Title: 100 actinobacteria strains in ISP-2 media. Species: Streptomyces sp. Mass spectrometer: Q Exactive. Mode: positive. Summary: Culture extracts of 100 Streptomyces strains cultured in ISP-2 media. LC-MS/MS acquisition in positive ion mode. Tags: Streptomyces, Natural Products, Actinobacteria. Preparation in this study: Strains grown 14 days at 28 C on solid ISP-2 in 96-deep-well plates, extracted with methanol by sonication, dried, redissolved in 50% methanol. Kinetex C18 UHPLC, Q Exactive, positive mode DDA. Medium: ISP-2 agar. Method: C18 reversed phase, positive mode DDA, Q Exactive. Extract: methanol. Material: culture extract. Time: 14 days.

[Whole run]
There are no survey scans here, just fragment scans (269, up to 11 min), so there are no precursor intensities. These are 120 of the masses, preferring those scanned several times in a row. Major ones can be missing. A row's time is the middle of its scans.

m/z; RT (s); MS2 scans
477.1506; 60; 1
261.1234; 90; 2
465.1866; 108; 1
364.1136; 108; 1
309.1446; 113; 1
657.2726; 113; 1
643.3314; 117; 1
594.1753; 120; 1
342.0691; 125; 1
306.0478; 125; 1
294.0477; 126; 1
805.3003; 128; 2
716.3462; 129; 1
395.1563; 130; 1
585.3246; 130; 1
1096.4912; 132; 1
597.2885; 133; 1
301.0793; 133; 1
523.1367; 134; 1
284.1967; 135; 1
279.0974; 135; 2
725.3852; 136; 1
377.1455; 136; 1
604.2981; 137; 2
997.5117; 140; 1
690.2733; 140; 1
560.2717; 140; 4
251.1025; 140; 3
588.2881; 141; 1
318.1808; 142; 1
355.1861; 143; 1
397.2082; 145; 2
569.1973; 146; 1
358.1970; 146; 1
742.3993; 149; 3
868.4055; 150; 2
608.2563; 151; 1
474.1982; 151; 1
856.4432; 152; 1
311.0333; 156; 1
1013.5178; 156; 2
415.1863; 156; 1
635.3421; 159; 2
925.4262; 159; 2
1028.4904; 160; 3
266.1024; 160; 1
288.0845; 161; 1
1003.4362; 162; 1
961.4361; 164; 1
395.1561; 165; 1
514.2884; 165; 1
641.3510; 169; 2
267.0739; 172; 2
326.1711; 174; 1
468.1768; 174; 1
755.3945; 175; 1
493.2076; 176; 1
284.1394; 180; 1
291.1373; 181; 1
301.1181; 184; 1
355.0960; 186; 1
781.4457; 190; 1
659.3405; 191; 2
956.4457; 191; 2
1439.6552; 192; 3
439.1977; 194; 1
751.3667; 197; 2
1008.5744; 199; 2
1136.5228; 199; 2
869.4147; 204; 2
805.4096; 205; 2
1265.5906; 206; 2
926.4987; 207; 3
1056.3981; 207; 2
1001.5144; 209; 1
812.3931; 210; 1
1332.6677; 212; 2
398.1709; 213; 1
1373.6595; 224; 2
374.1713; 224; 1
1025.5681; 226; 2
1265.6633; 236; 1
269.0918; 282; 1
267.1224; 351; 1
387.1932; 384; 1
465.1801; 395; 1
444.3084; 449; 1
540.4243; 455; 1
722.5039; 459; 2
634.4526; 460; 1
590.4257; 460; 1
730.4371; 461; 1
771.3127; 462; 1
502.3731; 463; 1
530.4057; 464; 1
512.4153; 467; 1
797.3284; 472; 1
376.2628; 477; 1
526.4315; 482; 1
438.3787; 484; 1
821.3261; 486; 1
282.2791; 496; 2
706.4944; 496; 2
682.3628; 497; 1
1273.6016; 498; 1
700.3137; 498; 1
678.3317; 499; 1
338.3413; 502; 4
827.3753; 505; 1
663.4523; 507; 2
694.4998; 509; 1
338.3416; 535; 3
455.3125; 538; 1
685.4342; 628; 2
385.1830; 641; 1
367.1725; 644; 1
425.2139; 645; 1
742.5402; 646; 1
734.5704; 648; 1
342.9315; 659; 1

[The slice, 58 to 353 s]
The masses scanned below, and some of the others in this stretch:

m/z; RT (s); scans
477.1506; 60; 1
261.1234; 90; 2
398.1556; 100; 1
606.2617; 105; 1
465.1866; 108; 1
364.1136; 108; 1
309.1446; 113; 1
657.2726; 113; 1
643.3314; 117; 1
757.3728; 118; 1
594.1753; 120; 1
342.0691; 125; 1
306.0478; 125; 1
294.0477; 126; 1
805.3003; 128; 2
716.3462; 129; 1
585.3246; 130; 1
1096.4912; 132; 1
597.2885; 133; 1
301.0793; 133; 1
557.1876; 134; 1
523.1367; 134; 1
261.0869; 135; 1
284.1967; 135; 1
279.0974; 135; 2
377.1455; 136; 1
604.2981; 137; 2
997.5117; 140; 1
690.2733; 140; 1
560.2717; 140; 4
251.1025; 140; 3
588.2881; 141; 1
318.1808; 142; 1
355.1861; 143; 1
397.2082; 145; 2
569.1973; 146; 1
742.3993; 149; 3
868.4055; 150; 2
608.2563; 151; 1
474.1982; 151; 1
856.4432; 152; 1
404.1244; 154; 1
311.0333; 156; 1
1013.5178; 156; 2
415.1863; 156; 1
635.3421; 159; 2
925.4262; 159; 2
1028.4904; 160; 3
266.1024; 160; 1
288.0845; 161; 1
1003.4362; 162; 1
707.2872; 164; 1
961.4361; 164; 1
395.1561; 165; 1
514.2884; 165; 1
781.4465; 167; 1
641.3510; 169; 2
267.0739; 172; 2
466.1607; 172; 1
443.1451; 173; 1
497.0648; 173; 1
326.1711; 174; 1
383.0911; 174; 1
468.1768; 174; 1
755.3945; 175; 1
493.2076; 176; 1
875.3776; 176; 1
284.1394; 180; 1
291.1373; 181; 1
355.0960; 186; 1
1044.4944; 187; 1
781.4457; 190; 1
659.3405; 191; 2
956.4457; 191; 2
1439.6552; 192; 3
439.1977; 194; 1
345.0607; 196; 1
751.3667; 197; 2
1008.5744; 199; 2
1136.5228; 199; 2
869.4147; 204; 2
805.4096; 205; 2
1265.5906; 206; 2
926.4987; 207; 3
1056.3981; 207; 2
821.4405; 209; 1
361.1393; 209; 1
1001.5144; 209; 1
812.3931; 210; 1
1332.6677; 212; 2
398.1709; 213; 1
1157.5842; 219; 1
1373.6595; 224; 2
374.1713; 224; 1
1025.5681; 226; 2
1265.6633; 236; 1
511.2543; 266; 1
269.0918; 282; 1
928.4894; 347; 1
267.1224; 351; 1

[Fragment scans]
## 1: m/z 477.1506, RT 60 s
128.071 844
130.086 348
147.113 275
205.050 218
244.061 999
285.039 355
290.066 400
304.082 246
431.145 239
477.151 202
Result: [M+H]+ of C22H24N2O10; best candidate, uncertain: COc1cc(-c2ccc(N(CC(=O)O)CC(=O)O)c(OC)c2)ccc1N(CC(=O)O)CC(=O)O. Estimated probability 0.68. Likely class: Carboxylic acids and derivatives.
Chance of each structure for C22H24N2O10 [M+H]+: COc1cc(-c2ccc(N(CC(=O)O)CC(=O)O)c(OC)c2)ccc1N(CC(=O)O)CC(=O)O, p=68%; other, p=32%
Fragment ions: 128.071 C6H10NO2+; 130.086 C6H12NO2+; 147.113 C6H15N2O2+; 205.050 C11H9O4+; 244.061 C13H10NO4+; 285.039 C15H9O6+; 290.066 C14H12NO6+; 304.082 C15H14NO6+; 431.145 C21H23N2O8+; 477.151 C22H25N2O10+ precursor

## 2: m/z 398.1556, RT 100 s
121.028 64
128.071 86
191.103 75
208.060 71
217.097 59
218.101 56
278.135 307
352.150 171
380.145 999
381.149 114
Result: C17H24N3O8+; most likely C17H23N3O8 as [M+H]+. No structure assigned. Estimated probability 0.94. Likely class: Carboxylic acids and derivatives.
Fragment ions: 121.028 C7H5O2+; 128.071 C6H10NO2+; 191.103 C7H15N2O4+; 208.060 C10H10NO4+; 217.097 C12H13N2O2+; 278.135 C10H20N3O6+; 352.150 C16H22N3O6+; 380.145 C17H22N3O7+

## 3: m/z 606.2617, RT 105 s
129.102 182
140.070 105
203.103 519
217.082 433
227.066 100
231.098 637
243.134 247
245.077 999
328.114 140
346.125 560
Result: C24H40N5O13+; most likely C24H39N5O13 as [M+H]+. No structure assigned. Estimated probability 0.98. Likely class: Carboxylic acids and derivatives.
Chance of each structure for C24H39N5O13 [M+H]+: CCC(C)C(NC(=O)C(CCC(=O)O)NC(=O)C(CC(=O)O)NC(=O)C(CCC(=O)O)NC(=O)C(N)C(C)O)C(=O)O (in silico), p=6%; CC(C)CC(NC(=O)C(CCC(=O)O)NC(=O)C(CC(=O)O)NC(=O)C(CCC(=O)O)NC(=O)C(N)C(C)O)C(=O)O (in silico), p=4%; other, p=90%
Fragment ions: 129.102 C6H13N2O+; 140.070 C7H10NO2+; 203.103 C8H15N2O4+; 217.082 C8H13N2O5+; 227.066 C9H11N2O5+; 231.098 C9H15N2O5+; 243.134 C11H19N2O4+; 245.077 C9H13N2O6+; 328.114 C13H18N3O7+; 346.125 C13H20N3O8+

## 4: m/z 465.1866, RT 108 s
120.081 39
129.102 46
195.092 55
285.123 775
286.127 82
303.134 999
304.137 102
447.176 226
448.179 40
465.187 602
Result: C22H29N2O9+; most likely C22H28N2O9 as [M+H]+. No structure assigned. Estimated probability 0.98. Likely class: Harmala alkaloids.
Fragment ions: 129.102 C6H13N2O+; 195.092 C13H11N2+; 285.123 C16H17N2O3+; 303.134 C16H19N2O4+; 447.176 C22H27N2O8+; 465.187 C22H29N2O9+ precursor

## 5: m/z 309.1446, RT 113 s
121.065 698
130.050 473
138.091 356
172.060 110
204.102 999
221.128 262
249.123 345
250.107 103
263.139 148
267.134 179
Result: C15H21N2O5+; most likely C15H20N2O5 as [M+H]+. No structure assigned. Estimated probability 0.99. Likely class: Carboxylic acids and derivatives.
Chance of each structure for C15H20N2O5 [M+H]+: CC(=O)NC(CCC(=O)NCCc1ccc(O)cc1)C(=O)O (in silico), p=15%; CC(=O)NC(CCC(=O)O)C(=O)NCCc1ccc(O)cc1, p=9%; other, p=76%
Fragment ions: 121.065 C8H9O+; 130.050 C5H8NO3+; 138.091 C8H12NO+; 172.060 C7H10NO4+; 204.102 C12H14NO2+; 221.128 C12H17N2O2+; 249.123 C13H17N2O3+; 250.107 C13H16NO4+; 263.139 C14H19N2O3+; 267.134 C13H19N2O4+

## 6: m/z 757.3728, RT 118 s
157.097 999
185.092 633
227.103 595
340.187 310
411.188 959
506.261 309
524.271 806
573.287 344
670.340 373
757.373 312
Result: C32H53N8O13+; most likely C32H52N8O13 as [M+H]+. No structure assigned. Estimated probability 0.97. Likely class: Polypeptides.
Fragment ions: 157.097 C7H13N2O2+; 185.092 C8H13N2O3+; 227.103 C10H15N2O4+; 670.340 C29H48N7O11+; 757.373 C32H53N8O13+ precursor

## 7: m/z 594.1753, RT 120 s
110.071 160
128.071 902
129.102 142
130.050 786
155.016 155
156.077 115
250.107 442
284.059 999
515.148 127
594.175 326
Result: Ranked ion formulas (unconfirmed): C26H32N3O11S+ 0.27; C22H32N3O16+ 0.13. By mass alone: 130.050 C5H8NO3+, 129.102 C6H13N2O+.

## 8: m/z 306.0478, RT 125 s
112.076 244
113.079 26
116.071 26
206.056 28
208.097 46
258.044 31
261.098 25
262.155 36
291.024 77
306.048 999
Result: Mass differences fit CH4S to 258.044. By mass alone: 116.071 C5H10NO2+, 112.076 C6H10NO+.

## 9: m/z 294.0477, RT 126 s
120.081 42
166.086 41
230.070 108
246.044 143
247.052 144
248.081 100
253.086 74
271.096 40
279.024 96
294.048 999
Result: Mass differences fit CH4S to 246.044.

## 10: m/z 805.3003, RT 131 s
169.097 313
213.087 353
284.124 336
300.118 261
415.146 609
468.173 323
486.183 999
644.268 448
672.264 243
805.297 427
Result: Not annotated.

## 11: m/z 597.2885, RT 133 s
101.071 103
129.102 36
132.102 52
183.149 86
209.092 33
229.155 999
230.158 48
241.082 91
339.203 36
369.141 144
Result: C26H41N6O10+; most likely C26H40N6O10 as [M+H]+. No structure assigned. Estimated probability 0.94.
Chance of each structure for C26H40N6O10 [M+H]+: CCC(C)C(NC(=O)C1CCCN1C(=O)C(CCC(N)=O)NC(=O)C(CCC(=O)O)NC(=O)C1CCC(=O)N1)C(=O)O (in silico), p=11%; CC(C)CC(NC(=O)C1CCCN1C(=O)C(CCC(N)=O)NC(=O)C(CCC(=O)O)NC(=O)C1CCC(=O)N1)C(=O)O (in silico), p=3%; other, p=86%
Fragment ions: 101.071 C4H9N2O+; 132.102 C6H14NO2+; 183.149 C10H19N2O+; 229.155 C11H21N2O3+; 369.141 C15H21N4O7+

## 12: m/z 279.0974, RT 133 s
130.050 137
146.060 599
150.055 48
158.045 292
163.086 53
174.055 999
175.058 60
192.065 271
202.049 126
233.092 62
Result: C13H15N2O5+; most likely C13H14N2O5 as [M+H]+. No structure assigned. Estimated probability 0.98. Likely class: Organooxygen compounds.
Chance of each structure for C13H14N2O5 [M+H]+: 2-acetamido-4-(2-formamidophenyl)-4-oxobutanoic acid, CC(=O)NC(CC(=O)c1ccccc1NC=O)C(=O)O (in silico), p=15%; CC(=O)C(=O)NC(CC(=O)c1ccccc1N)C(=O)O, p=5%; other, p=80%
Fragment ions: 130.050 C5H8NO3+; 146.060 C9H8NO+; 150.055 C8H8NO2+; 158.045 C6H8NO4+; 163.086 C9H11N2O+; 174.055 C10H8NO2+; 192.065 C10H10NO3+; 202.049 C11H8NO3+; 233.092 C12H13N2O3+

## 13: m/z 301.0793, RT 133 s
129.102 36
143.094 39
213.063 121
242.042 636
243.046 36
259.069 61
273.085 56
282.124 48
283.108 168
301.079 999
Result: Elutes with scan 12, and together they fit one molecule, C13H14N2O5, as [M+H]+ there and [M+Na]+ here. So this ion is probably C13H14N2NaO5+.
Fragment ions: 213.063 C10H10N2NaO2+; 242.042 C11H9NNaO4+; 259.069 C11H12N2NaO4+; 273.085 C12H14N2NaO4+; 301.079 C13H14N2NaO5+ precursor

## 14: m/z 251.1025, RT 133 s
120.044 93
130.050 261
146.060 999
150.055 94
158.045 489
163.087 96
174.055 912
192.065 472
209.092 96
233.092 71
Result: [M+H]+ of C12H14N2O4; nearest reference CC(=O)NC(CC(=O)c1ccccc1N)C(=O)O, or a close isomer.
Fragment ions: 120.044 C7H6NO+; 130.050 C5H8NO3+; 146.060 C9H8NO+; 150.055 C8H8NO2+; 158.045 C6H8NO4+; 163.087 C9H11N2O+; 174.055 C10H8NO2+; 192.065 C10H10NO3+; 209.092 C10H13N2O3+; 233.092 C12H13N2O3+

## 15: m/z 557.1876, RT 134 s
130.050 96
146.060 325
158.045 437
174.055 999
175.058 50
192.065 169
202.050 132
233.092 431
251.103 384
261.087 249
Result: Appears at about the same time as scan 12, and the two masses fit one molecule, C13H14N2O5, as [M+H]+ there and [2M+H]+ here. So this ion is probably C26H29N4O10+.
Fragment ions: 130.050 C5H8NO3+; 146.060 C9H8NO+; 158.045 C6H8NO4+; 174.055 C10H8NO2+; 192.065 C10H10NO3+; 202.050 C11H8NO3+; 233.092 C12H13N2O3+; 251.103 C12H15N2O4+; 261.087 C13H13N2O4+

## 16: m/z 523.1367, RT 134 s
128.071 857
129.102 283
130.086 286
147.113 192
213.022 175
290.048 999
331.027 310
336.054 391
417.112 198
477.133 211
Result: Ranked ion formulas (unconfirmed): C23H27N2O10S+ 0.22. Mass differences fit CH2O2 to 477.133. By mass alone: 147.113 C6H15N2O2+, 130.086 C6H12NO2+.

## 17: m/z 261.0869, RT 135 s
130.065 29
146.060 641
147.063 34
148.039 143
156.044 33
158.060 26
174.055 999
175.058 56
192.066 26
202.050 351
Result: Elutes with scan 12, and together they fit one molecule, C13H14N2O5, as [M+H]+ there and [M+H-H2O]+ here. So this ion is probably C13H13N2O4+.
Fragment ions: 146.060 C9H8NO+; 148.039 C8H6NO2+; 174.055 C10H8NO2+; 202.050 C11H8NO3+

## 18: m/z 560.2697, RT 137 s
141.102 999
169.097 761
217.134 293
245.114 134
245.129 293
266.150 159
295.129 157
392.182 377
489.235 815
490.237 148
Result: C27H38N5O8+; most likely C27H37N5O8 as [M+H]+. No structure assigned. Estimated probability 1.00. Likely class: Polypeptides.
Chance of each structure for C27H37N5O8 [M+H]+: CC(N)C(=O)N1CCCC1C(=O)N1CCCC1C(=O)NC(Cc1ccccc1)C(=O)NC(CCC(=O)O)C(=O)O (in silico), p=19%; other, p=81%
Fragment ions: 141.102 C7H13N2O+; 169.097 C8H13N2O2+; 217.134 C13H17N2O+; 245.114 C10H17N2O5+; 245.129 C14H17N2O2+; 266.150 C13H20N3O3+; 295.129 C14H19N2O5+; 392.182 C19H26N3O6+; 489.235 C24H33N4O7+

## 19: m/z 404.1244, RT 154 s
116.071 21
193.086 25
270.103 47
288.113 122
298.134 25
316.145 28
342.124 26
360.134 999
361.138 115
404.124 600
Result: Ranked ion formulas (unconfirmed): C22H18N3O5+ 0.57. The first would be C22H17N3O5 as [M+H]+. If C22H18N3O5+: fragment formulas: 360.134 C21H18N3O3+, 288.113 C18H14N3O+, 270.103 C18H12N3+. Mass differences fit CO2 to 360.134.

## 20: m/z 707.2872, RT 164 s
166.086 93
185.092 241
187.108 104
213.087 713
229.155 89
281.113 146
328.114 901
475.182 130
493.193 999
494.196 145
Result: Ranked ion formulas (unconfirmed): C30H47N2O17+ 0.23.

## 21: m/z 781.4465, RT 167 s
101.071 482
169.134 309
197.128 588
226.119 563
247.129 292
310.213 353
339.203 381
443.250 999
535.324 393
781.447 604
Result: By mass alone: 101.071 C4H9N2O+.

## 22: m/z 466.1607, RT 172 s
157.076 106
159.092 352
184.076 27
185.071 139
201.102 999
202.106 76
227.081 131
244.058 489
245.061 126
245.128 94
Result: By mass alone: 159.092 C10H11N2+, 157.076 C10H9N2+. Possible markers: 159.092 (tryptophan immonium).

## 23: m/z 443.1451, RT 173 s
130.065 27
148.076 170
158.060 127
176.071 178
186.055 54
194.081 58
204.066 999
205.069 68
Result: Ion formula probably C22H23N2O8+. Estimated probability 0.51.
Fragment ions: 148.076 C9H10NO+; 158.060 C10H8NO+; 176.071 C10H10NO2+; 186.055 C11H8NO2+; 194.081 C10H12NO3+; 204.066 C11H10NO3+

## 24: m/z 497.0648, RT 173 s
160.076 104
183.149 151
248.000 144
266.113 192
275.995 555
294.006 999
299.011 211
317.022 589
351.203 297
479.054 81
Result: Ranked ion formulas (unconfirmed): C15H23N4O9P2S+ 0.11.

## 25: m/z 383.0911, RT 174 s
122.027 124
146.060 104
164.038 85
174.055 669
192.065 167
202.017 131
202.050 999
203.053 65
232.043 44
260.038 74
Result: Ranked ion formulas (unconfirmed): C16H19N2O7S+ 0.53. The first would be C16H18N2O7S as [M+H]+. If C16H19N2O7S+: fragment formulas: 260.038 C13H10NO3S+, 232.043 C12H10NO2S+, 202.050 C11H8NO3+, 202.017 C7H8NO4S+, 192.065 C10H10NO3+, 174.055 C10H8NO2+, 164.038 C5H10NO3S+, 146.060 C9H8NO+, 122.027 C3H8NO2S+.

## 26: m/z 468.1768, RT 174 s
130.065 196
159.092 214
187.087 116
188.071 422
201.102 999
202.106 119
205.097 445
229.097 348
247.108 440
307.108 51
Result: By mass alone: 159.092 C10H11N2+, 130.065 C9H8N+. Possible markers: 159.092 (tryptophan immonium), 130.065 (indole methylene).

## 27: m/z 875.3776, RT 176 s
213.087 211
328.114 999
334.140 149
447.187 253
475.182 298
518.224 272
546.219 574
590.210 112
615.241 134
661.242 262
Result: No confident match or formula.

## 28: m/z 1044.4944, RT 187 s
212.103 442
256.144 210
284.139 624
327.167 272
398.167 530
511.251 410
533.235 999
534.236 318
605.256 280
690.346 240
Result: No confident match or formula.

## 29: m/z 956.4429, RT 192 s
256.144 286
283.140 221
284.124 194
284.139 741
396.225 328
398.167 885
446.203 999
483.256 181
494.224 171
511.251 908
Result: No confident match or formula.

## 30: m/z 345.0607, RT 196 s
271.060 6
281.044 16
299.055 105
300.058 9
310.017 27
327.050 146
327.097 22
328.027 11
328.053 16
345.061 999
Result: Composition C17H13O8+; not identified further. Estimated probability 0.96.
Chance of each structure for C17H12O8 [M+H]+: Cc1c(C(=O)CO)c(O)cc2c1C(=O)c1c(O)cc(O)c(O)c1C2=O, p=12%; AGN-PC-0NIH39, COc1cc(O)c2c(c1)C(=O)c1c(O)c(C)c(C(=O)O)c(O)c1C2=O, p=4%; other, p=84%
Fragment ions: 271.060 C15H11O5+; 281.044 C16H9O5+; 299.055 C16H11O6+; 327.050 C17H11O7+; 345.061 C17H13O8+ precursor

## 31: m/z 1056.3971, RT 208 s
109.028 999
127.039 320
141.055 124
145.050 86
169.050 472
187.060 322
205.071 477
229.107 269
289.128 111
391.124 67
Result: By mass alone: 109.028 C6H5O2+.

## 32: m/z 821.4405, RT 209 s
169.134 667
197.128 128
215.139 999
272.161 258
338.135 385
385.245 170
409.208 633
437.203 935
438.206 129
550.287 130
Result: C38H61N8O12+; most likely C38H60N8O12 as [M+H]+. No structure assigned. Estimated probability 0.93. Likely class: Polypeptides.
Chance of each structure for C38H60N8O12 [M+H]+: CC(C)CC(NC(=O)C(NC(=O)C1CCCN1C(=O)C(CCC(=O)O)NC(=O)C1CCC(=O)N1)C(C)C)C(=O)NCC(=O)N1CCCC1C(=O)NC(C(=O)O)C(C)C (in silico), p=20%; other, p=80%
Fragment ions: 169.134 C9H17N2O+; 197.128 C10H17N2O2+; 215.139 C10H19N2O3+

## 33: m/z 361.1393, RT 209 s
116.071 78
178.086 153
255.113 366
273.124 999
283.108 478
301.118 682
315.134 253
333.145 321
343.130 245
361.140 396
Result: C18H21N2O6+; most likely C18H20N2O6 as [M+H]+. No structure assigned. Estimated probability 0.95.
Chance of each structure for C18H20N2O6 [M+H]+: CC1=C(CCC(=O)O)C(=Cc2[nH]c(C=O)c(C)c2CCC(=O)O)NC1=O (in silico), p=9%; Cc1c(-c2[nH]c(C=O)c(CCC(=O)O)c2C)[nH]c(C=O)c1CCC(=O)O (in silico), p=3%; Cc1c(C=O)[nH]c(-c2[nH]c(C=O)c(C)c2CCC(=O)O)c1CCC(=O)O (in silico), p=3%; other, p=85%
Fragment ions: 116.071 C5H10NO2+; 178.086 C10H12NO2+; 255.113 C15H15N2O2+; 273.124 C15H17N2O3+; 283.108 C16H15N2O3+; 301.118 C16H17N2O4+; 315.134 C17H19N2O4+; 333.145 C17H21N2O5+; 343.130 C18H19N2O5+; 361.140 C18H21N2O6+ precursor

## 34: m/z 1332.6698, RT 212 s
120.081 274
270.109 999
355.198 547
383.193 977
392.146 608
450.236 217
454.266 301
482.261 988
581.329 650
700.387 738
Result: By mass alone: 120.081 C8H10N+. Possible markers: 120.081 (phenylalanine immonium).

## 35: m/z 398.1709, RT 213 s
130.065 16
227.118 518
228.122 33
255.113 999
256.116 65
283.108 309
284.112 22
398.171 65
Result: C21H24N3O5+; most likely C21H23N3O5 as [M+H]+. No structure assigned. Estimated probability 0.95. Likely class: Carboxylic acids and derivatives.
Fragment ions: 227.118 C14H15N2O+; 255.113 C15H15N2O2+; 283.108 C16H15N2O3+; 398.171 C21H24N3O5+ precursor

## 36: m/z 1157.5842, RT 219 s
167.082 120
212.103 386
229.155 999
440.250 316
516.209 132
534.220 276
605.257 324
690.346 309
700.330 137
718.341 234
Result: By mass alone: 167.082 C8H11N2O2+.

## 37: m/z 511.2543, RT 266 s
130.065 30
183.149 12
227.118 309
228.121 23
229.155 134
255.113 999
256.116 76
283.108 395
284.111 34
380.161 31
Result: C27H35N4O6+; most likely C27H34N4O6 as [M+H]+. No structure assigned. Estimated probability 0.95.
Fragment ions: 227.118 C14H15N2O+; 229.155 C11H21N2O3+; 255.113 C15H15N2O2+; 283.108 C16H15N2O3+

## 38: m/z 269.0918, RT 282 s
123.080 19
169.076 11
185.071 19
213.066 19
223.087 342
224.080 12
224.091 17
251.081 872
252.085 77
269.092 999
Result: [M+H]+ of C15H12N2O3; best candidate, uncertain: 4-oxo-4-(9H-pyrido[3,4-b]indol-1-yl)butanoic acid, O=C(O)CCC(=O)c1nccc2c1[nH]c1ccccc12. Estimated probability 0.53.
Chance of each structure for C15H12N2O3 [M+H]+: 4-oxo-4-(9H-pyrido[3,4-b]indol-1-yl)butanoic acid, O=C(O)CCC(=O)c1nccc2c1[nH]c1ccccc12, p=53%; other, p=47%
Fragment ions: 223.087 C14H11N2O+; 251.081 C15H11N2O2+; 269.092 C15H13N2O3+ precursor

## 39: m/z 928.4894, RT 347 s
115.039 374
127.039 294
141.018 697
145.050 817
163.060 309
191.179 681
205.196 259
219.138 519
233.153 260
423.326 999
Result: C46H74NO18+; most likely C46H70O18 as [M+NH4]+. No structure assigned. Estimated probability 0.99.
Fragment ions: 115.039 C5H7O3+; 127.039 C6H7O3+; 141.018 C6H5O4+; 145.050 C6H9O4+; 163.060 C6H11O5+; 191.179 C14H23+; 205.196 C15H25+; 219.138 C14H19O2+; 233.153 C15H21O2+; 423.326 C29H43O2+

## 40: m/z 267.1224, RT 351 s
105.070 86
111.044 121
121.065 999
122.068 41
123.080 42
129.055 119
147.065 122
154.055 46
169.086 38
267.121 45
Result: Composition C14H19O5+; not identified further. Estimated probability 0.99.
Fragment ions: 105.070 C8H9+; 111.044 C6H7O2+; 121.065 C8H9O+; 123.080 C8H11O+; 129.055 C6H9O3+; 147.065 C6H11O4+; 267.121 C14H19O5+ precursor

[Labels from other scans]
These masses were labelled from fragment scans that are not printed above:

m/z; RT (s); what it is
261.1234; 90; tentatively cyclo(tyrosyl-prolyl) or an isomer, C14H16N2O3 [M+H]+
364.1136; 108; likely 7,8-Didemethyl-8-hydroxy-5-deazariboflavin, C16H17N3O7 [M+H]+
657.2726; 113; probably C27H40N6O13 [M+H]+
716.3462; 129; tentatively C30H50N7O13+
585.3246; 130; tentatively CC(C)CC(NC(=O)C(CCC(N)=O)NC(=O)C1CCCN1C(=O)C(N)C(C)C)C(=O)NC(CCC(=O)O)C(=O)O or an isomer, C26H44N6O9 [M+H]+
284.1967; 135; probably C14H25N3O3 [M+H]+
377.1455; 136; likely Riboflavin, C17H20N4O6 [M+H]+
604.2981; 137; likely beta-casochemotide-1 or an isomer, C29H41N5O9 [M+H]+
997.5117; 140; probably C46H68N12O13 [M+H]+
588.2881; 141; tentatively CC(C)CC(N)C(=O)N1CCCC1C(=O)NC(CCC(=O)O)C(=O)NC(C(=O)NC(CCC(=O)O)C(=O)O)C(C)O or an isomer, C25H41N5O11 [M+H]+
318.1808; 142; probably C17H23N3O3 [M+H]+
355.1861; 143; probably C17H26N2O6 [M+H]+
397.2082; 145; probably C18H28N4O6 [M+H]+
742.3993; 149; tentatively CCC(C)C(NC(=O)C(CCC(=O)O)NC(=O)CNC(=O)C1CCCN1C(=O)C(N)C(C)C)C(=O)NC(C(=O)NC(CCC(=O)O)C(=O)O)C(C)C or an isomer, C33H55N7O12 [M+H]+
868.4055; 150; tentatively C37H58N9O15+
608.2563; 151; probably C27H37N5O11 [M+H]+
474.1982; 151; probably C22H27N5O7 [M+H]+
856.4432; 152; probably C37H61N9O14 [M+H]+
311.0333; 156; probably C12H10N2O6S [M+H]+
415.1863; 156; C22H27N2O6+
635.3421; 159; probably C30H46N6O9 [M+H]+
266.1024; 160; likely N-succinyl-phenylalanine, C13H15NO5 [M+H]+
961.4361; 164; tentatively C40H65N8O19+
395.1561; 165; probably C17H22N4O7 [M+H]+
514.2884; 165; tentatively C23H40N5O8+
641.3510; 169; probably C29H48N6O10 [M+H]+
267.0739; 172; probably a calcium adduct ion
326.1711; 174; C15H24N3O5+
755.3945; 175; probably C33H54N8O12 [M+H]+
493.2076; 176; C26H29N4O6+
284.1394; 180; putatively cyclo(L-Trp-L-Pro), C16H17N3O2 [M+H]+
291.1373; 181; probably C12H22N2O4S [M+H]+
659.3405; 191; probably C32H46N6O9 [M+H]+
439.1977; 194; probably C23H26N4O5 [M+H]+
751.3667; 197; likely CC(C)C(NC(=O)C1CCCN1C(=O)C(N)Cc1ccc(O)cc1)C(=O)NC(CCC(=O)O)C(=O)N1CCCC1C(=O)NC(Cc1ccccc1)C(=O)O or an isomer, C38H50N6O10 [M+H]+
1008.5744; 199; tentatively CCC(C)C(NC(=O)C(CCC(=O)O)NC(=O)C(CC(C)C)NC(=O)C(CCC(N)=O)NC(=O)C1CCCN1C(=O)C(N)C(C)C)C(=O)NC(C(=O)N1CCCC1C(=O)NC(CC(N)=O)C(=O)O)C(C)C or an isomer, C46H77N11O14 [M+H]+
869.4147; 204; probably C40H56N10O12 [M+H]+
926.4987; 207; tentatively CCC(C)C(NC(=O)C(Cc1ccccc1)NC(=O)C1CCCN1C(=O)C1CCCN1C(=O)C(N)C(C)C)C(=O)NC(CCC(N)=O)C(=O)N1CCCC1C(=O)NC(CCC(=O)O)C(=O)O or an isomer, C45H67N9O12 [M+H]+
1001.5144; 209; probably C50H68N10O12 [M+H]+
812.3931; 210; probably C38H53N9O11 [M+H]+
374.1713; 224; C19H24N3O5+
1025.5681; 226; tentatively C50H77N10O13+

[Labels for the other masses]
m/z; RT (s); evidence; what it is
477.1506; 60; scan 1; tentatively COc1cc(-c2ccc(N(CC(=O)O)CC(=O)O)c(OC)c2)ccc1N(CC(=O)O)CC(=O)O, C22H24N2O10 [M+H]+
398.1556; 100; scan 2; probably C17H23N3O8 [M+H]+
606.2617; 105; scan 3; probably C24H39N5O13 [M+H]+
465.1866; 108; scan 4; probably C22H28N2O9 [M+H]+
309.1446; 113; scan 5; probably C15H20N2O5 [M+H]+
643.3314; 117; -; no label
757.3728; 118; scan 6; probably C32H52N8O13 [M+H]+
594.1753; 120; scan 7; no label
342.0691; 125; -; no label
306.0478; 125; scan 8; no label
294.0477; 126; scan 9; no label
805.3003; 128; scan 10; no label
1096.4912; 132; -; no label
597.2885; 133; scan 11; probably C26H40N6O10 [M+H]+
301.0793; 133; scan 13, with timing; probably [M+Na]+ of the molecule that gives 279.0974 (C13H14N2O5)
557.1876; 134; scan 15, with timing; probably [2M+H]+ of the molecule that gives 279.0974 (C13H14N2O5)
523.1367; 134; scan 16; no label
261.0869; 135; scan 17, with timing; probably [M+H-H2O]+ of the molecule that gives 279.0974 (C13H14N2O5)
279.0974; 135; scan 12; probably C13H14N2O5 [M+H]+
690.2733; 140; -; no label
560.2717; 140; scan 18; probably C27H37N5O8 [M+H]+
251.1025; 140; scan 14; tentatively CC(=O)NC(CC(=O)c1ccccc1N)C(=O)O or an isomer, C12H14N2O4 [M+H]+
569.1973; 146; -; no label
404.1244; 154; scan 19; no label
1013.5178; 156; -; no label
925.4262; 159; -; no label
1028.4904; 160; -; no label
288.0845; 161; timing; probably [M+Na]+ of the molecule that gives 266.1024 (likely N-succinyl-phenylalanine)
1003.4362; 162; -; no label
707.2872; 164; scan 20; no label
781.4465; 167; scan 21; no label
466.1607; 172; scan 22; no label
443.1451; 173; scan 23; tentatively C22H23N2O8+
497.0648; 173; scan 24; no label
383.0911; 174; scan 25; no label
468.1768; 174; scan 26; no label
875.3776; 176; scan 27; no label
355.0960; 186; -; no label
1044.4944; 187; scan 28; no label
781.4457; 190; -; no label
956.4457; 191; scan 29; no label
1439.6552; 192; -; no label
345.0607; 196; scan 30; C17H13O8+
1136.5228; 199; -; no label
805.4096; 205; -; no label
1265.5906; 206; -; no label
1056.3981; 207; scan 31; no label
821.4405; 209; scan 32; probably C38H60N8O12 [M+H]+
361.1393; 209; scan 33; probably C18H20N2O6 [M+H]+
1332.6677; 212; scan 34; no label
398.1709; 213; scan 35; probably C21H23N3O5 [M+H]+
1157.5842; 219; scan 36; no label
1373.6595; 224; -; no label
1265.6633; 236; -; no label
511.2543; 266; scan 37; probably C27H34N4O6 [M+H]+
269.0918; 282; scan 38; tentatively 4-oxo-4-(9H-pyrido[3,4-b]indol-1-yl)butanoic acid, C15H12N2O3 [M+H]+
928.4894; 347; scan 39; probably C46H70O18 [M+NH4]+
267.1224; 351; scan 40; C14H19O5+

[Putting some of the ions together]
- At 135 s, 4 masses probably come from one molecule, C13H14N2O5: 279.0974 [M+H]+, 301.0793 [M+Na]+, 261.0869 [M+H-H2O]+ and 557.1876 [2M+H]+.
- At 160 s, 2 masses probably come from one molecule, likely N-succinyl-phenylalanine (C13H15NO5): 266.1024 [M+H]+ and 288.0845 [M+Na]+.